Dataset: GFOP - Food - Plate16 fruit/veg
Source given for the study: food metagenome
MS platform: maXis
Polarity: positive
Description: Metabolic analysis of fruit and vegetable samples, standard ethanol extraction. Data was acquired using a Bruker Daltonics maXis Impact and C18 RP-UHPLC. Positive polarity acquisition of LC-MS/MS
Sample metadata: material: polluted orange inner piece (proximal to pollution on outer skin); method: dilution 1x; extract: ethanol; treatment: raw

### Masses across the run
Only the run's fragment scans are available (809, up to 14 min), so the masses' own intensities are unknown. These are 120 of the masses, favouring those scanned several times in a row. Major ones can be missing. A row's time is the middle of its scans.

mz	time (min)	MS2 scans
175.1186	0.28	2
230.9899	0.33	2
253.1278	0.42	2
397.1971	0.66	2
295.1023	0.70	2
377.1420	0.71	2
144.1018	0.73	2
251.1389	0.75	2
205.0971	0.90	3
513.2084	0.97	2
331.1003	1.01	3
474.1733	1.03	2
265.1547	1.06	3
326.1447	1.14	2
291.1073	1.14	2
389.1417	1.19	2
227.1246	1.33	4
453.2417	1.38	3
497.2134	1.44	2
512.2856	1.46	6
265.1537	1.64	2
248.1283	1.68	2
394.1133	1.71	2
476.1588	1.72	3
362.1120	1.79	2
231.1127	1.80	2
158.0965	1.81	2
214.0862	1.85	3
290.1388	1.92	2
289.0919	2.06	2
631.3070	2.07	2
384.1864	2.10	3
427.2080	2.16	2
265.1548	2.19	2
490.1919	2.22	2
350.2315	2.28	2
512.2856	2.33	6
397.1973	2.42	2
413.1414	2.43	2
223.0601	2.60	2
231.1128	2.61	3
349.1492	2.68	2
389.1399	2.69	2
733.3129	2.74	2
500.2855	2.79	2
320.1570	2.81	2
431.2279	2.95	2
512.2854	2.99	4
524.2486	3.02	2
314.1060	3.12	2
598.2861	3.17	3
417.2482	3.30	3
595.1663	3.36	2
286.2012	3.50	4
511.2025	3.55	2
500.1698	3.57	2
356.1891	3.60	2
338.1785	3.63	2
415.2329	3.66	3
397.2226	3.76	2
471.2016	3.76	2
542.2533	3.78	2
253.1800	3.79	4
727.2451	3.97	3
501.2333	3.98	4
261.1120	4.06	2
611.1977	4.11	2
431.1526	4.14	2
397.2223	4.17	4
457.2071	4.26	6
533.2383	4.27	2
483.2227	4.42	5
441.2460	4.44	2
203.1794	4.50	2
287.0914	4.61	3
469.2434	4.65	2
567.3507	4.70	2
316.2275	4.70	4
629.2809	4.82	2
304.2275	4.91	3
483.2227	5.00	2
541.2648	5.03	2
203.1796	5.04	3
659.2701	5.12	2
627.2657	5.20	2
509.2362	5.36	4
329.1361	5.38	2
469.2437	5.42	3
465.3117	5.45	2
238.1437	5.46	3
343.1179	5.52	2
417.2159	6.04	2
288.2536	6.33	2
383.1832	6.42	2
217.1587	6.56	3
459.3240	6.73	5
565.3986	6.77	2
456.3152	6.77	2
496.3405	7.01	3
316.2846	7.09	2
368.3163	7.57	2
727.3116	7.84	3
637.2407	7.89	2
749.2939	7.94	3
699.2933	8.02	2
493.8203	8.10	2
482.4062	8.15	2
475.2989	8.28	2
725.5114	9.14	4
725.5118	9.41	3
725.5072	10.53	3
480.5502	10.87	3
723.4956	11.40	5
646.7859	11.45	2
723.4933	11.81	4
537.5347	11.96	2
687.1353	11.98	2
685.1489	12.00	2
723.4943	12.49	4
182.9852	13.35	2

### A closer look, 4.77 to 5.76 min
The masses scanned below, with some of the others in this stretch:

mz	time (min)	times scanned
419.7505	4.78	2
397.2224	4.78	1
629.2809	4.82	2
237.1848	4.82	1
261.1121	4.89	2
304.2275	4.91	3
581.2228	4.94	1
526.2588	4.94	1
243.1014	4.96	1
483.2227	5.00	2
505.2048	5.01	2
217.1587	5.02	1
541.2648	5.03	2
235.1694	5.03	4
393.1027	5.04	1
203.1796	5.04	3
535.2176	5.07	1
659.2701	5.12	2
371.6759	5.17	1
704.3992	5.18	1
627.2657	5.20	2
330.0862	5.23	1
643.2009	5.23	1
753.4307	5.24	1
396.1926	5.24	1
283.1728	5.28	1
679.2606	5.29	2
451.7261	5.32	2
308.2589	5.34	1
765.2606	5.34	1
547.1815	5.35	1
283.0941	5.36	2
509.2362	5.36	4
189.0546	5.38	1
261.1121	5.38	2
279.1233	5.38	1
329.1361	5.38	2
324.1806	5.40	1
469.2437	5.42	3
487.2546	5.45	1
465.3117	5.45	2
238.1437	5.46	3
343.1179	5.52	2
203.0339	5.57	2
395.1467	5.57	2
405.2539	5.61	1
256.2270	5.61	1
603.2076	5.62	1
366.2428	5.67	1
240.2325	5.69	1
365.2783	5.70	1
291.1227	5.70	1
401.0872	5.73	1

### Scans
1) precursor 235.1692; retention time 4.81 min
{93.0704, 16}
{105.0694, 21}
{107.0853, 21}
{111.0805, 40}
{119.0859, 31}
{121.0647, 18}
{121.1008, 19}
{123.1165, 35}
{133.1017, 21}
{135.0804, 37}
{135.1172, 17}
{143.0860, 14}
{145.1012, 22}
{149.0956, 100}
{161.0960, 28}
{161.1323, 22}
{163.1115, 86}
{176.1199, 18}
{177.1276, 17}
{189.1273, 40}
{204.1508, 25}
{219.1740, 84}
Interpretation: Ion formula C15H23O2+; adduct and structure open.
Fragment ions:
93.0704: C7H9+
105.0694: C8H9+
107.0853: C8H11+
111.0805: C7H11O+
119.0859: C9H11+
121.0647: C8H9O+
121.1008: C9H13+
123.1165: C9H15+
133.1017: C10H13+
135.0804: C9H11O+
135.1172: C10H15+
145.1012: C11H13+ (loss of C4H10O2)
149.0956: C10H13O+ (loss of C5H10O)
161.0960: C11H13O+ (loss of C4H10O)
161.1323: C12H17+ (loss of C3H6O2)
163.1115: C11H15O+ (loss of C4H8O)
176.1199: C12H16O+•
177.1276: C12H17O+ (loss of C3H6O)
189.1273: C13H17O+ (loss of C2H6O)
204.1508: C14H20O+•

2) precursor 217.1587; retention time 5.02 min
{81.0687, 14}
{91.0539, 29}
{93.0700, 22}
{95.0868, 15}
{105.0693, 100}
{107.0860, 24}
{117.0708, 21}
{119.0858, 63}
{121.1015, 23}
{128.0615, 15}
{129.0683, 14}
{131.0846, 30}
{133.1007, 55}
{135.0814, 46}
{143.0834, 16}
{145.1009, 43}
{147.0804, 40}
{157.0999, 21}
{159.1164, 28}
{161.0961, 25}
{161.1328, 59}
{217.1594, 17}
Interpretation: Ion formula C15H21O+; adduct and structure open.
Fragment ions:
91.0539: C7H7+
93.0700: C7H9+
105.0693: C8H9+
107.0860: C8H11+
119.0858: C9H11+ (loss of C6H10O)
121.1015: C9H13+ (loss of C6H8O)
128.0615: C10H8+•
131.0846: C10H11+ (loss of C5H10O)
133.1007: C10H13+ (loss of C5H8O)
145.1009: C11H13+ (loss of C4H8O)
147.0804: C10H11O+ (loss of C5H10)
159.1164: C12H15+ (loss of C3H6O)
161.0961: C11H13O+ (loss of C4H8)
161.1328: C12H17+ (loss of C3H4O)
217.1594: precursor

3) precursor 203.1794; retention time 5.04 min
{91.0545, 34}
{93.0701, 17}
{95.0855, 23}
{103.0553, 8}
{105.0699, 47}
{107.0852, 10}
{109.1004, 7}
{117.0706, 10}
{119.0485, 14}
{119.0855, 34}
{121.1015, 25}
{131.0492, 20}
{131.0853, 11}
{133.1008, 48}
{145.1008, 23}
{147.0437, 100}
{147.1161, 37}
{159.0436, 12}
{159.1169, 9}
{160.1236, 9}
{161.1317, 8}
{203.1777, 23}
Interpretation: Ion formula C15H23+; adduct and structure open.
Fragment ions:
91.0545: C7H7+
93.0701: C7H9+
95.0855: C7H11+
105.0699: C8H9+ (loss of C7H14)
107.0852: C8H11+ (loss of C7H12)
109.1004: C8H13+ (loss of C7H10)
117.0706: C9H9+ (loss of C6H14)
119.0855: C9H11+ (loss of C6H12)
121.1015: C9H13+ (loss of C6H10)
131.0853: C10H11+ (loss of C5H12)
133.1008: C10H13+ (loss of C5H10)
145.1008: C11H13+ (loss of C4H10)
147.1161: C11H15+ (loss of C4H8)
159.1169: C12H15+ (loss of C3H8)
161.1317: C12H17+ (loss of C3H6)
203.1777: precursor

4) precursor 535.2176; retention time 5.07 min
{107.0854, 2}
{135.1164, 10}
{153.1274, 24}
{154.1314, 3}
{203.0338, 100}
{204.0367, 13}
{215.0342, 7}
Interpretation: Ion C27H35O11+, likely [M+H]+ of C27H34O11; structure open.
Structure candidates for C27H34O11 [M+H]+, most likely first:
CC(=CCOc1c2ccoc2cc2oc(=O)ccc12)CCC(OCC1OC(O)C(O)C(O)C1O)C(C)(C)O, p=24%
CC(=CCOc1c2ccoc2cc2oc(=O)ccc12)CCC(OC1OC(CO)C(O)C(O)C1O)C(C)(C)O, p=12%
CC(=CCOc1c2ccoc2cc2oc(=O)ccc12)CCC(O)C(C)(C)OC1OC(CO)C(O)C(O)C1O (in silico), p=3%
something else, p=61%
Fragment ions:
135.1164: C10H15+
153.1274: C10H17O+
203.0338: C11H7O4+
215.0342: C12H7O4+

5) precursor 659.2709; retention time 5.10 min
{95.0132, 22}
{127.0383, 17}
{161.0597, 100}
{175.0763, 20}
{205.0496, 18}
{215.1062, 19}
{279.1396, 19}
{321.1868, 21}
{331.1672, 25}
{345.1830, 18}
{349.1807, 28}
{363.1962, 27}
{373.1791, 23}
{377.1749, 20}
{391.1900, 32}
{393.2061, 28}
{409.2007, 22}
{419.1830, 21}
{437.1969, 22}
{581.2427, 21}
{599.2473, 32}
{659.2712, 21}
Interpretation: Ion C34H43O13+, likely [M+H]+ of C34H42O13; structure open.
Fragment ions:
95.0132: C5H3O2+
127.0383: C6H7O3+
161.0597: C10H9O2+
205.0496: C11H9O4+
215.1062: C14H15O2+
349.1807: C23H25O3+
363.1962: C24H27O3+
373.1791: C25H25O3+
377.1749: C24H25O4+
391.1900: C25H27O4+
393.2061: C25H29O4+
409.2007: C25H29O5+
437.1969: C26H29O6+
599.2473: C32H39O11+ (loss of C2H4O2)
659.2712: precursor

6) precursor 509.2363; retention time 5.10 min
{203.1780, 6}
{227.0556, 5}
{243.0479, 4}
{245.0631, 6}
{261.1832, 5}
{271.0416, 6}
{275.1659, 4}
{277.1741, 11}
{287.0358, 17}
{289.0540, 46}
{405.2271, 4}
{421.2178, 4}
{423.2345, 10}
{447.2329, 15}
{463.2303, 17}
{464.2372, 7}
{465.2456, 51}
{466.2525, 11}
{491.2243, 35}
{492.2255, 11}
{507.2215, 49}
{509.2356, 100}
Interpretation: Ion C24H38NaO10+, likely [M+Na]+ of C24H38O10; structure open.

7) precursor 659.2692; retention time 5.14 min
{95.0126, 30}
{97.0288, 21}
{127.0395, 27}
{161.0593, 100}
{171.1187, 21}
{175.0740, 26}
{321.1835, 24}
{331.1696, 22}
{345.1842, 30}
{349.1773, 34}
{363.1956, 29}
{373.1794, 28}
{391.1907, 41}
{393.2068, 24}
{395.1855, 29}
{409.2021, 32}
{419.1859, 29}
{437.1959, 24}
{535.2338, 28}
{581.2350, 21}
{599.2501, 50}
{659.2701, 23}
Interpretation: Ion C34H43O13+, likely [M+H]+ of C34H42O13; structure open.
Fragment ions:
95.0126: C5H3O2+
97.0288: C5H5O2+
127.0395: C6H7O3+
161.0593: C10H9O2+
331.1696: C23H23O2+
345.1842: C24H25O2+
363.1956: C24H27O3+
373.1794: C25H25O3+
391.1907: C25H27O4+
393.2068: C25H29O4+
395.1855: C24H27O5+
419.1859: C26H27O5+
437.1959: C26H29O6+
535.2338: C31H35O8+
599.2501: C32H39O11+ (loss of C2H4O2)
659.2701: precursor

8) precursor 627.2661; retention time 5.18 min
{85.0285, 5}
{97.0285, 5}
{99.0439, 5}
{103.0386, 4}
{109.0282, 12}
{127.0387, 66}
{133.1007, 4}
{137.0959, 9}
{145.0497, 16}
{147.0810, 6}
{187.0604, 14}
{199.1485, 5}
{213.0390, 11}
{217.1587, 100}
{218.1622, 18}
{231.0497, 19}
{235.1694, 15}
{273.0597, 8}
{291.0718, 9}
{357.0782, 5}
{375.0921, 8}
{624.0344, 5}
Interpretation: Ion C30H43O14+, likely [M+H]+ of C30H42O14; structure open.
Fragment ions:
85.0285: C4H5O2+
97.0285: C5H5O2+
99.0439: C5H7O2+
103.0386: C4H7O3+
109.0282: C6H5O2+
127.0387: C6H7O3+
133.1007: C10H13+
137.0959: C9H13O+
145.0497: C6H9O4+
147.0810: C10H11O+
187.0604: C8H11O5+
199.1485: C15H19+
213.0390: C9H9O6+
217.1587: C15H21O+
231.0497: C9H11O7+
235.1694: C15H23O2+
273.0597: C11H13O8+
291.0718: C11H15O9+
375.0921: C15H19O11+

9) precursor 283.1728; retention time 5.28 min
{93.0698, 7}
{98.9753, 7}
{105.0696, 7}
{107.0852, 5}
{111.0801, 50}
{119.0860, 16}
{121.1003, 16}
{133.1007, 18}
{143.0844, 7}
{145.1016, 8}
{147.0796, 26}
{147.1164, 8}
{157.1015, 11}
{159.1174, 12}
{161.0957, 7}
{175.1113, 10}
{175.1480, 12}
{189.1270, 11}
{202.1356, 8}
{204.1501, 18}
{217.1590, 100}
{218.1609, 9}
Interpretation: Formula candidates: C16H27O2S+, score 0.85. Under C16H27O2S+: assigned ions: 217.1590 C15H21O+, 189.1270 C13H17O+, 175.1480 C13H19+, 175.1113 C12H15O+, 161.0957 C11H13O+, 159.1174 C12H15+, 147.1164 C11H15+, 147.0796 C10H11O+, 145.1016 C11H13+, 133.1007 C10H13+, 121.1003 C9H13+, 119.0860 C9H11+, 111.0801 C7H11O+, 107.0852 C8H11+, 105.0696 C8H9+, 93.0698 C7H9+.

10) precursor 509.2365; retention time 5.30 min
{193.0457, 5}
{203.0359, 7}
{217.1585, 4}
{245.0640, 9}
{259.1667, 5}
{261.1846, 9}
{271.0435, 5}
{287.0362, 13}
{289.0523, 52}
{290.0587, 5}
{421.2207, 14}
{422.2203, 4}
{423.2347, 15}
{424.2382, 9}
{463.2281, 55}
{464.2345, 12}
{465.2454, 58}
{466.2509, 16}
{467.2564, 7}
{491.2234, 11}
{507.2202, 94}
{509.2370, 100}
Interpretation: Best ion formula, uncertain: C24H38NaO10+. This scan alone may not settle the call.

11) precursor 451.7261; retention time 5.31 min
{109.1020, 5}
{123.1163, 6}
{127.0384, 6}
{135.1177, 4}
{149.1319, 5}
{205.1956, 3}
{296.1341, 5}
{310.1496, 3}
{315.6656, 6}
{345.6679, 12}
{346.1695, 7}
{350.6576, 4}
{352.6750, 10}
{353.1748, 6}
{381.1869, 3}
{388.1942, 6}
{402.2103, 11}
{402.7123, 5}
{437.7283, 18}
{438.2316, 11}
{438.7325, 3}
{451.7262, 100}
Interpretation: Small ions: 149.1319 C11H17+, 127.0384 C6H7O3+, 123.1163 C9H15+.

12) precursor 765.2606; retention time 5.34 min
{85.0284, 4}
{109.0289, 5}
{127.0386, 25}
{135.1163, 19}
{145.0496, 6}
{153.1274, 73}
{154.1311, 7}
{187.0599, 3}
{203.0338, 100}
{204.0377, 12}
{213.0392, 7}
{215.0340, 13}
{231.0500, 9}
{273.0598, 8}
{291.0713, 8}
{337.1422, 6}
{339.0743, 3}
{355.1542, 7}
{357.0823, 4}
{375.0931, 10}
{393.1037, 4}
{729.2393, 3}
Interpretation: Best ion formula, uncertain: C36H45O18+.
Fragment ions:
109.0289: C6H5O2+
127.0386: C6H7O3+
135.1163: C10H15+
145.0496: C6H9O4+
153.1274: C10H17O+
203.0338: C11H7O4+
213.0392: C9H9O6+
215.0340: C12H7O4+
231.0500: C9H11O7+
273.0598: C11H13O8+
291.0713: C11H15O9+
337.1422: C21H21O4+
355.1542: C21H23O5+
357.0823: C15H17O10+
375.0931: C15H19O11+
393.1037: C15H21O12+

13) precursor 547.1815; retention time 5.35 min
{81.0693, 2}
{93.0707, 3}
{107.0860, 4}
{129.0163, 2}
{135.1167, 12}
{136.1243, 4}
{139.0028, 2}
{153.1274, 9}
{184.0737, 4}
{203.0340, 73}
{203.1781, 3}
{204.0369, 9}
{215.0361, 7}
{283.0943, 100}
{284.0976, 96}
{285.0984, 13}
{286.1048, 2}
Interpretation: Best ion formula, uncertain: C27H31O12+.

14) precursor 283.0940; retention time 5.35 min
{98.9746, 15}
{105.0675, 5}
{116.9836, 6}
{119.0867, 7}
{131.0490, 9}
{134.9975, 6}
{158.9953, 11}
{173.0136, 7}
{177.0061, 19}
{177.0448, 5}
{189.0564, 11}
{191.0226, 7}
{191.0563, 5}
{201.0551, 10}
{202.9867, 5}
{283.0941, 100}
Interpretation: Ion formula C15H16NaO4+; adduct and structure open. This ion alone may not settle the call.

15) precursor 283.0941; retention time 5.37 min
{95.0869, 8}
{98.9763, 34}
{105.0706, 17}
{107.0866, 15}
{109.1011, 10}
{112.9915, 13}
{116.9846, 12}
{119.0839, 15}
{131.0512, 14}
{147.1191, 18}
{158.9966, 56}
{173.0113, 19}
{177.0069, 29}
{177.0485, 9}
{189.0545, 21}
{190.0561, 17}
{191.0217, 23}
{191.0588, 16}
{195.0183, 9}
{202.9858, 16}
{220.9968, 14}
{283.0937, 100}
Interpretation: Ion formula C15H16NaO4+; adduct and structure open. This scan alone may not settle the call. Much of the strong signal is not assigned to this ion.

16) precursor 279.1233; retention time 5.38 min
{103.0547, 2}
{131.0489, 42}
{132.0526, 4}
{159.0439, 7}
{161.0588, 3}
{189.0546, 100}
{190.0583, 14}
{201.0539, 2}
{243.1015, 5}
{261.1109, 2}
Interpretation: [M+H]+, C15H18O5, c1cc(OC)c(CC(O)C(C)(C)O)c2oc(=O)ccc12, Meranzin [level 2].
Fragment ions:
131.0489: C9H7O+
159.0439: C10H7O2+
161.0588: C10H9O2+
189.0546: C11H9O3+ (*Cc1c(OC)ccc2ccc(=O)oc12)
201.0539: C12H9O3+
243.1015: C15H15O3+ (loss of 2 H2O)

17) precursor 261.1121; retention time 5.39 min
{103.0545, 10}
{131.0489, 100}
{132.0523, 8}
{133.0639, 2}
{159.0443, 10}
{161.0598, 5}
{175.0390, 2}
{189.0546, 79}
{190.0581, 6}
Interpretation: Comes out with scan 16, and the two masses fit one molecule, C15H18O5, as [M+H]+ there and [M+H-H2O]+ here. That would make the ion C15H17O4+.
Structure candidates, most likely first:
Meranzin, COc1ccc2ccc(=O)oc2c1CC(O)C(C)(C)O as [M+H-H2O]+, p=13%
Isomeranzin, COc1ccc2ccc(=O)oc2c1CC(=O)C(C)C as [M+H]+, p=9%
Meranzin, COc1ccc2ccc(=O)oc2c1CC1OC1(C)C as [M+H]+, p=8%
something else, p=70%
Fragment ions:
103.0545: C8H7+
131.0489: C9H7O+
159.0443: C10H7O2+
161.0598: C10H9O2+
189.0546: C11H9O3+ (loss of C4H8O)

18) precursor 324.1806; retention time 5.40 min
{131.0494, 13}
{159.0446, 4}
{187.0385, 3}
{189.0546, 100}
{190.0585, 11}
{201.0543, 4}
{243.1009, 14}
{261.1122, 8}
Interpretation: Ion formula C17H26NO5+; adduct and structure open. Much of the strong signal is not assigned to this ion.

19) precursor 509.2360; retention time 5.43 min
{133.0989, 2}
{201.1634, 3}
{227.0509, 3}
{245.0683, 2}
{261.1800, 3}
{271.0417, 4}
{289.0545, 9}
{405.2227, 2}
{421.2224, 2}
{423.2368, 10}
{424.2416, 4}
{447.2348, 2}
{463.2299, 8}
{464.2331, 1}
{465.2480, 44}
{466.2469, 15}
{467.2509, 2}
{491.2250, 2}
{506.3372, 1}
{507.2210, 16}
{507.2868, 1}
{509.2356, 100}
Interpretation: Ion C24H38NaO10+, likely [M+Na]+ of C24H38O10; structure open.

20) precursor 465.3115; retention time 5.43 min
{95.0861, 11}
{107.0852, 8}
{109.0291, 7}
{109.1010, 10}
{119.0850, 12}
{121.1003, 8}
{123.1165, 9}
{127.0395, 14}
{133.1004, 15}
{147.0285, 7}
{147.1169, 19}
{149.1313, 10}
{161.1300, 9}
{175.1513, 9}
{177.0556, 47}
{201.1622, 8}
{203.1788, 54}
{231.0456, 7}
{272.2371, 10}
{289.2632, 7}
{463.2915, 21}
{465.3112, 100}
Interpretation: Small ions: 147.1169 C11H15+, 147.0285 C5H7O5+, 123.1165 C9H15+, 119.0850 C9H11+, 109.1010 C8H13+, 107.0852 C8H11+.

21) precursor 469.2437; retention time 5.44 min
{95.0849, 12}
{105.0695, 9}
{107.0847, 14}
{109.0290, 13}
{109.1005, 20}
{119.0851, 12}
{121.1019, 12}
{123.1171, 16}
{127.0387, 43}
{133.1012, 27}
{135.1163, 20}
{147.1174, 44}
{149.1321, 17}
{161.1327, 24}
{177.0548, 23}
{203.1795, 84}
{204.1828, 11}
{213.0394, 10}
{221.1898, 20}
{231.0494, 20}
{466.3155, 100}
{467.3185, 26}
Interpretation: Ion formula C24H37O9+; adduct and structure open.
Fragment ions:
95.0849: C7H11+
105.0695: C8H9+
107.0847: C8H11+
109.0290: C6H5O2+
109.1005: C8H13+
119.0851: C9H11+
121.1019: C9H13+
123.1171: C9H15+
127.0387: C6H7O3+
133.1012: C10H13+
135.1163: C10H15+
147.1174: C11H15+
149.1321: C11H17+
161.1327: C12H17+
177.0548: C10H9O3+
203.1795: C15H23+
213.0394: C9H9O6+
221.1898: C15H25O+
231.0494: C9H11O7+

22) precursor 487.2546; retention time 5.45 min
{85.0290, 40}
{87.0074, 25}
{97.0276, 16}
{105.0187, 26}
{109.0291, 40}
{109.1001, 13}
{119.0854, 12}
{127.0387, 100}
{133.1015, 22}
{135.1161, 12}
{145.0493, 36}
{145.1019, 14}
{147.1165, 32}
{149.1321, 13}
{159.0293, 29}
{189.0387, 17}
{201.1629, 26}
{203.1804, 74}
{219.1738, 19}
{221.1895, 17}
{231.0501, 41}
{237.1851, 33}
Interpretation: Ion C24H39O10+, likely [M+H]+ of C24H38O10; structure open.
Fragment ions:
85.0290: C4H5O2+
87.0074: C3H3O3+
97.0276: C5H5O2+
105.0187: C3H5O4+
109.0291: C6H5O2+
109.1001: C8H13+
119.0854: C9H11+
127.0387: C6H7O3+
133.1015: C10H13+
135.1161: C10H15+
145.0493: C6H9O4+
145.1019: C11H13+
147.1165: C11H15+
149.1321: C11H17+
159.0293: C6H7O5+
189.0387: C7H9O6+
201.1629: C15H21+
219.1738: C15H23O+
221.1895: C15H25O+
231.0501: C9H11O7+
237.1851: C15H25O2+

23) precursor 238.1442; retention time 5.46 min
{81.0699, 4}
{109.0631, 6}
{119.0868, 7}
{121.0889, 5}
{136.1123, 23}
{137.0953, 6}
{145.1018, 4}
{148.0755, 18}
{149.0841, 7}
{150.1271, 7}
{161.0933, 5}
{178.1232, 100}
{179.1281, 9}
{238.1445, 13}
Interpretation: Ion C13H20NO3+, likely [M+H]+ of C13H19NO3; structure open.
Fragment ions:
136.1123: C9H14N+
137.0953: C9H13O+
145.1018: C11H13+ (loss of C2H7NO3)
148.0755: C9H10NO+ (loss of C4H10O2)
150.1271: C10H16N+ (loss of C3H4O3)
178.1232: C11H16NO+ (loss of C2H4O2)
238.1445: precursor

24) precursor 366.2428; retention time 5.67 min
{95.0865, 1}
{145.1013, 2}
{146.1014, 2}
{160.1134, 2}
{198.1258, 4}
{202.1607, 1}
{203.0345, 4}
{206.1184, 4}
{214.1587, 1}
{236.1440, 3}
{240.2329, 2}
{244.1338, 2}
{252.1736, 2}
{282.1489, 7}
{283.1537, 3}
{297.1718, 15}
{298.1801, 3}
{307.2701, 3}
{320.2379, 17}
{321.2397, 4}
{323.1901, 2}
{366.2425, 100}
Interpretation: Ion C24H32NO2+, likely [M+H]+ of C24H31NO2; structure open.
Fragment ions:
145.1013: C11H13+
214.1587: C15H20N+
236.1440: C17H18N+
244.1338: C15H18NO2+
252.1736: C18H22N+
282.1489: C18H20NO2+ (loss of C6H12)
297.1718: C19H23NO2+•
298.1801: C19H24NO2+ (loss of C5H8)
320.2379: C23H30N+ (loss of CH2O2)
366.2425: precursor

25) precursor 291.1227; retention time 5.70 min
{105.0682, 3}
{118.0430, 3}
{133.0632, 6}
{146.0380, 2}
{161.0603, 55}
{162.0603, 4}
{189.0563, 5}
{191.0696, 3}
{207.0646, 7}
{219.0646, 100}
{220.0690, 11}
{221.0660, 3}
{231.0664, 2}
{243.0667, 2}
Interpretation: Ion C16H19O5+, likely [M+H]+ of C16H18O5; structure open.
Structure candidates, most likely first:
Isosibiricin, COc1cc(OC)c2ccc(=O)oc2c1CC(=O)C(C)C as [M+H]+, p=10%
Sibiricin, COc1cc(OC)c2ccc(=O)oc2c1CC1OC1(C)C as [M+H]+, p=4%
Isomexoticin, COc1cc(OC)c2ccc(=O)oc2c1CC(O)C(C)(C)O as [M+H-H2O]+, p=3%
something else, p=83%
Fragment ions:
161.0603: C10H9O2+
207.0646: C11H11O4+ (loss of C5H8O)
219.0646: C12H11O4+ (loss of C4H8O)

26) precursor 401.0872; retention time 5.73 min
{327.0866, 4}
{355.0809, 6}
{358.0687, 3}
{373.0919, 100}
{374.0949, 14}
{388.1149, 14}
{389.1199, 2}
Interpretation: Best ion formula, uncertain: C20H17O9+. This ion alone may not settle the call.
Fragment ions:
355.0809: C19H15O7+ (loss of CH2O2)
373.0919: C19H17O8+ (loss of CO)

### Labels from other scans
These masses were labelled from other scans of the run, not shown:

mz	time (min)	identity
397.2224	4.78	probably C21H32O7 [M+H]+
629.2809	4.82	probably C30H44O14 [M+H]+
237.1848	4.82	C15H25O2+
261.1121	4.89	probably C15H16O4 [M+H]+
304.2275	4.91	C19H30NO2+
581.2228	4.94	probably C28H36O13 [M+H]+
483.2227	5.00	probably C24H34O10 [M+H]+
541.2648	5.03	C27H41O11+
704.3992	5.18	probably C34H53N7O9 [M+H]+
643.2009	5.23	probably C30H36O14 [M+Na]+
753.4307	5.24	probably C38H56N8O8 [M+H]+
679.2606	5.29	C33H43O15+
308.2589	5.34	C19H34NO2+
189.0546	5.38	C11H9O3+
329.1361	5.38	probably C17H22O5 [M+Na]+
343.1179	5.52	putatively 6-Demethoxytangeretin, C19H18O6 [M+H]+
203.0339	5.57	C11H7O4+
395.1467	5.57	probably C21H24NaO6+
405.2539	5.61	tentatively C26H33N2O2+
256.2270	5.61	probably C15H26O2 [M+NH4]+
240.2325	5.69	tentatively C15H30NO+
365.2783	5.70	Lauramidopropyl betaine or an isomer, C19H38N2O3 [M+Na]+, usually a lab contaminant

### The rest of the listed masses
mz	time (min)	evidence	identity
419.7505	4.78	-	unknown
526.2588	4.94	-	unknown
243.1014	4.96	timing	probably [M+H-H2O]+ of the molecule that gives 261.1121 (C15H16O4)
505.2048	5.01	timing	probably [M+Na]+ of the molecule that gives 483.2227 (C24H34O10)
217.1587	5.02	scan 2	C15H21O+
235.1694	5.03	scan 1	C15H23O2+
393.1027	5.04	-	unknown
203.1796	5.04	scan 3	C15H23+
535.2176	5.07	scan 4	probably C27H34O11 [M+H]+
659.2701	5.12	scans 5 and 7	probably C34H42O13 [M+H]+
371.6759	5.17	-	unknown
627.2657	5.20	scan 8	probably C30H42O14 [M+H]+
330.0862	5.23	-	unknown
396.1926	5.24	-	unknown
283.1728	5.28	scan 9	unknown
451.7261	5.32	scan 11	unknown
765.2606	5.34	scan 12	tentatively C36H45O18+
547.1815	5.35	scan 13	tentatively C27H31O12+
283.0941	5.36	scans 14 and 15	probably C15H16NaO4+
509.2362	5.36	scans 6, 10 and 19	probably C24H38O10 [M+Na]+
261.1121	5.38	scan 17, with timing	probably [M+H-H2O]+ of the molecule that gives 279.1233 (putatively Meranzin)
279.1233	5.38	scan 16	putatively Meranzin, C15H18O5 [M+H]+
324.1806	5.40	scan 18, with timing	probably [M+NH4]+ of the molecule that gives 329.1361 (C17H22O5)
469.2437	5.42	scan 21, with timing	probably [M+H-H2O]+ of the molecule that gives 487.2546 (C24H38O10)
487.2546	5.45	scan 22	probably C24H38O10 [M+H]+
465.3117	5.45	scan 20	unknown
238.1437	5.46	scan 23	probably C13H19NO3 [M+H]+
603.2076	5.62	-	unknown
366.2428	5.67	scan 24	probably C24H31NO2 [M+H]+
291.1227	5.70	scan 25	probably C16H18O5 [M+H]+
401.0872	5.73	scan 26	tentatively C20H17O9+

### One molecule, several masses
- At 4.89 min, 2 masses probably come from one molecule, C15H16O4: 261.1121 [M+H]+ and 243.1014 [M+H-H2O]+.
- At 5.00 min, 2 masses probably come from one molecule, C24H34O10: 483.2227 [M+H]+ and 505.2048 [M+Na]+.
- At 5.38 min, 2 masses probably come from one molecule, putatively Meranzin (C15H18O5): 279.1233 [M+H]+ and 261.1121 [M+H-H2O]+.
- At 5.38 min, 2 masses probably come from one molecule, C17H22O5: 329.1361 [M+Na]+ and 324.1806 [M+NH4]+.
- At 5.45 min, 2 masses probably come from one molecule, C24H38O10: 487.2546 [M+H]+ and 469.2437 [M+H-H2O]+.